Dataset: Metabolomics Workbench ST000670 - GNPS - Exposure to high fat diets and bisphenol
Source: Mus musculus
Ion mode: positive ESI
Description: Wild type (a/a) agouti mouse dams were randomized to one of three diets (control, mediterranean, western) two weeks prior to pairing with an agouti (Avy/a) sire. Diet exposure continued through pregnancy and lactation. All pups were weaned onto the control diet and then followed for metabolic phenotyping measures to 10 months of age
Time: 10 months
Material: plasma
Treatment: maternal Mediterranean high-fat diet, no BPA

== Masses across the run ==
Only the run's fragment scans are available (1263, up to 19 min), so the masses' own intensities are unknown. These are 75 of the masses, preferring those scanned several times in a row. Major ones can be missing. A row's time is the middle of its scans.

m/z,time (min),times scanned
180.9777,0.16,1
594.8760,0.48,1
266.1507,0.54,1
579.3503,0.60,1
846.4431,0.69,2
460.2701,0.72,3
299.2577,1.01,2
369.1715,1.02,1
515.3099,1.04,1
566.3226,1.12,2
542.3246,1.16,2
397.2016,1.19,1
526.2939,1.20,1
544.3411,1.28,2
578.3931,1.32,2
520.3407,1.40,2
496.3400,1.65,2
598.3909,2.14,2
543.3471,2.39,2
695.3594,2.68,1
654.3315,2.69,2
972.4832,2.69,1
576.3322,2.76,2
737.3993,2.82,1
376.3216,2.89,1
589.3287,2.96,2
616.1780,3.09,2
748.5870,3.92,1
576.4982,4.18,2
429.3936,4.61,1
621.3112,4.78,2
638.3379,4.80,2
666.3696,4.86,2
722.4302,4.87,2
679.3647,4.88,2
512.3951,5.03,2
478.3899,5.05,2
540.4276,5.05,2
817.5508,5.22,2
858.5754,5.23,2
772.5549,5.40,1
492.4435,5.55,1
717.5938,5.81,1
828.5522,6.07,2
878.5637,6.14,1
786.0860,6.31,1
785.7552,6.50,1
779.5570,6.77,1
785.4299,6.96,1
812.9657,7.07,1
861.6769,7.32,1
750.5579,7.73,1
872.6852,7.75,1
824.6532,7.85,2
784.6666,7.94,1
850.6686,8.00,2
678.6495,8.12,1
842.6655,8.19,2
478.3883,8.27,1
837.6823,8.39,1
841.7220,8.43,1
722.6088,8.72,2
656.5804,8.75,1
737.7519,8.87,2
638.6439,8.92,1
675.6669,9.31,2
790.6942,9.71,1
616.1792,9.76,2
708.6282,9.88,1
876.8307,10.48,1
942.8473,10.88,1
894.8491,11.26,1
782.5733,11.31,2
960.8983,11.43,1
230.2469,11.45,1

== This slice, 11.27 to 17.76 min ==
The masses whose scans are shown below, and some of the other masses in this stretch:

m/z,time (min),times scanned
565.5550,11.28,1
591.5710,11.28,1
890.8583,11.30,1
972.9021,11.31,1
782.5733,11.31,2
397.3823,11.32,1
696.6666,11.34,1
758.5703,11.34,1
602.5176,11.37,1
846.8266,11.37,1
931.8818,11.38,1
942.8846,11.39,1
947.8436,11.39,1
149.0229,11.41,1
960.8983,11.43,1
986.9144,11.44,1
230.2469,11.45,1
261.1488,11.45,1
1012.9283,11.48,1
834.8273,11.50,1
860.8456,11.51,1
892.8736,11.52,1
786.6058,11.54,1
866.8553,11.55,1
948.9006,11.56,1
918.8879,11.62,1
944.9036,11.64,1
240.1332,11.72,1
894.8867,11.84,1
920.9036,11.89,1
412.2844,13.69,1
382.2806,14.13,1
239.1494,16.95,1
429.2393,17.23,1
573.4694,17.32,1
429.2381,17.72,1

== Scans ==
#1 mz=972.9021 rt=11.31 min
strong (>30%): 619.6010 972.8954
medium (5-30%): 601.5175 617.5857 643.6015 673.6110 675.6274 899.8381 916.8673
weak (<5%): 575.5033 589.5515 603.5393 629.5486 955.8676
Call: Composition C62H118NO6+; not identified further. Estimated probability 0.99.
Peak formulas, by exact mass: 972.8954: C62H118NO6+ precursor; 955.8676: C62H115O6+; 916.8673: C59H114NO5+; 899.8381: C59H111O5+; 675.6274: C44H83O4+; 673.6110: C44H81O4+; 643.6015: C43H79O3+; 629.5486: C41H73O4+; 619.6010: C41H79O3+; 617.5857: C41H77O3+; 601.5175: C39H69O4+; 589.5515: C39H73O3+; 575.5033: C37H67O4+

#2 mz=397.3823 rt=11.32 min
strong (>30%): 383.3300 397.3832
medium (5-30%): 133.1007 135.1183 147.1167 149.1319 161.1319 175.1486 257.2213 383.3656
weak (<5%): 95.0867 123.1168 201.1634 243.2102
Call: Ion formula probably C29H49+. Estimated probability 0.57.
Peak formulas, by exact mass: 397.3832: C29H49+ precursor; 383.3656: C28H47+; 243.2102: C18H27+; 201.1634: C15H21+; 175.1486: C13H19+; 161.1319: C12H17+; 149.1319: C11H17+; 147.1167: C11H15+; 135.1183: C10H15+; 133.1007: C10H13+; 123.1168: C9H15+; 95.0867: C7H11+

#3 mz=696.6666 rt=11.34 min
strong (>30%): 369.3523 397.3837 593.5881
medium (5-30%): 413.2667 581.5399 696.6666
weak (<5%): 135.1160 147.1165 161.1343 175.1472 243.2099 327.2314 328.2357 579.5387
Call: Composition C47H86NO2+; not identified further. Estimated probability 1.00. Likely class: Steroids and steroid derivatives.
Peak formulas, by exact mass: 696.6666: C47H86NO2+ precursor; 397.3837: C29H49+; 369.3523: C27H45+

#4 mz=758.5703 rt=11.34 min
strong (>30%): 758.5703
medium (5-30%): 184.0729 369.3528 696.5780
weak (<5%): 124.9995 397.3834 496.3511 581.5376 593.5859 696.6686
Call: [M+H]+ of PC 34:2, C42H80NO8P (rule-based lipid annotation).
Peak formulas, by exact mass: 758.5703: C42H81NO8P+ precursor; 593.5859: C39H77O3+; 397.3834: C29H49+; 369.3528: C27H45+; 184.0729: C5H15NO4P+

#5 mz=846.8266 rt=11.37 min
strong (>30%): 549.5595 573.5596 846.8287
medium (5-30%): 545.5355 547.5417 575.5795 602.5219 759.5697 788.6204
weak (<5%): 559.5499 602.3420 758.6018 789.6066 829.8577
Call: Ion formula probably C55H108NO4+. Estimated probability 0.54.
Peak formulas, by exact mass: 846.8287: C55H108NO4+ precursor; 575.5795: C39H75O2+; 573.5596: C39H73O2+; 559.5499: C38H71O2+; 549.5595: C37H73O2+; 547.5417: C37H71O2+
Possible structures for C55H104O4 [M+NH4]+ (probability): CCCCCC=CCC=CCCCCCCCC(=O)OCCCCCCCCCCCCCCCCCCCCCCCCCCCCCCCCCCCCC(=O)O, p=0.20; not listed, p=0.80

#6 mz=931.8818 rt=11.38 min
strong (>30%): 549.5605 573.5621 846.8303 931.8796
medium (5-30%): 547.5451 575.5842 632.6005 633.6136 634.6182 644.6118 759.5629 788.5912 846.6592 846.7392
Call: Ion formula probably C59H115N2O5+. Another ion of the same compound would help confirm this. Estimated probability 0.77.
Peak formulas, by exact mass: 931.8796: C59H115N2O5+ precursor; 846.8303: C55H108NO4+; 634.6182: C41H80NO3+; 633.6136: C42H81O3+; 632.6005: C41H78NO3+; 575.5842: C38H75N2O+; 573.5621: C39H73O2+; 549.5605: C37H73O2+; 547.5451: C37H71O2+

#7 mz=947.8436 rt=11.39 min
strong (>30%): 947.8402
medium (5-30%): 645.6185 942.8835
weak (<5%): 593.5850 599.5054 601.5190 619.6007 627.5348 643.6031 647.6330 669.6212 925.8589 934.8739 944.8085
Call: Ion formula probably C61H112NaO5+. Another ion of the same compound would help confirm this.

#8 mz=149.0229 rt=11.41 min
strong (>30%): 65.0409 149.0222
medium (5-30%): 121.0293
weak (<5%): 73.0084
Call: Ion formula probably C8H5O3+.

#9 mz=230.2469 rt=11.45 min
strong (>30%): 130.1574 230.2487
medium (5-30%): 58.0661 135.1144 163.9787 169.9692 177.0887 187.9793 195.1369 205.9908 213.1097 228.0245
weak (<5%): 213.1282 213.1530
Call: Low-mass fragments fit 58.0661 C3H8N+.

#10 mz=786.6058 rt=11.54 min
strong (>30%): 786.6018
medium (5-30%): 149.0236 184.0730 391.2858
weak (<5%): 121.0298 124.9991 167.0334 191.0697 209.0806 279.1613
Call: phosphatidylcholine; PC 36:2; C44H84NO8P; [M+H]+.
Peak formulas, by exact mass: 786.6018: C44H85NO8P+ precursor; 391.2858: C24H39O4+; 184.0730: C5H15NO4P+; 167.0334: C8H7O4+; 149.0236: C8H5O3+

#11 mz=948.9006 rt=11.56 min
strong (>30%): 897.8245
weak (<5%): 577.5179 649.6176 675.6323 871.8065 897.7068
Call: Ion formula probably C60H118NO6+. Much of the strong signal is not assigned to this ion.

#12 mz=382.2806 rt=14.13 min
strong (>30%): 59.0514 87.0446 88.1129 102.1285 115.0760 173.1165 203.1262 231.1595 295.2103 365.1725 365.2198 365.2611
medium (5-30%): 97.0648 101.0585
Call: Low-mass fragments fit 102.1285 C6H16N+, 88.1129 C5H14N+, 87.0446 C4H7O2+.

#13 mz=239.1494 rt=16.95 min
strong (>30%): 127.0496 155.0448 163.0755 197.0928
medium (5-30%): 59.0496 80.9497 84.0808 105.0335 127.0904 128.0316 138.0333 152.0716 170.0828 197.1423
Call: Low-mass fragments fit 152.0716 C8H10NO2+, 84.0808 C5H10N+, 59.0496 C3H7O+. Commonly read as 84.0808 (lysine or pipecolate immonium), though other structures fit.

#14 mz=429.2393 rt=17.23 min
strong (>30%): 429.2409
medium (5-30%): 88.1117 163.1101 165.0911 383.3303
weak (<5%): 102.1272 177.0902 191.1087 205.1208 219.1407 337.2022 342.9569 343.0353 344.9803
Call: Low-mass fragments fit 102.1272 C6H16N+, 88.1117 C5H14N+.

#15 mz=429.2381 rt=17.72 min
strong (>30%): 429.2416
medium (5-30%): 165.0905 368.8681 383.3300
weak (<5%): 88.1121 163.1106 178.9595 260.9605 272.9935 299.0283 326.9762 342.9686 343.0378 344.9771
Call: Low-mass fragments fit 88.1121 C5H14N+.

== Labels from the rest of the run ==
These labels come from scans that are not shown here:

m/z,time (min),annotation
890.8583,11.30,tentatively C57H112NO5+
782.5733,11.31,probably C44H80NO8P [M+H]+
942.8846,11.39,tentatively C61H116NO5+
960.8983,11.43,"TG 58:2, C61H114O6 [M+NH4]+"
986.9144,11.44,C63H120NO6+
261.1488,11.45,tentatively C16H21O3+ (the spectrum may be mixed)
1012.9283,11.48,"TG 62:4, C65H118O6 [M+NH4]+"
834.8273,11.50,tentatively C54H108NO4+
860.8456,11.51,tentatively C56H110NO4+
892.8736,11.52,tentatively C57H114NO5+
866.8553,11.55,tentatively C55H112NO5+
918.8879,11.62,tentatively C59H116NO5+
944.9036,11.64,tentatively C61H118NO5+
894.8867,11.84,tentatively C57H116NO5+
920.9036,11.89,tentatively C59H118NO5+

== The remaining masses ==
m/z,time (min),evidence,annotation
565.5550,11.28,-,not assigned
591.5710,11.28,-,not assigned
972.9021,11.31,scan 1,C62H118NO6+
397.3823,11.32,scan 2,tentatively C29H49+
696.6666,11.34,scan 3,C47H86NO2+
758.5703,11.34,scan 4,"PC 34:2, C42H80NO8P [M+H]+"
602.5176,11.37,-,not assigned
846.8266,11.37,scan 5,tentatively C55H108NO4+
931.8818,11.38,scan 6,tentatively C59H115N2O5+
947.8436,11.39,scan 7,tentatively C61H112NaO5+
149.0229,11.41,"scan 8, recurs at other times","tentatively C8H5O3+ (perhaps background, or a peak's tail)"
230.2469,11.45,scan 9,not assigned
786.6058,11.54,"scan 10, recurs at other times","PC 36:2, C44H84NO8P [M+H]+ (perhaps background, or a peak's tail)"
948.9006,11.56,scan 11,tentatively C60H118NO6+ (the spectrum may be mixed)
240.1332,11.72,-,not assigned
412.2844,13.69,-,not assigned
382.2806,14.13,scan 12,not assigned
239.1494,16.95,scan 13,not assigned
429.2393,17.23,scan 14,not assigned
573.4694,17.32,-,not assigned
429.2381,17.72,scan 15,not assigned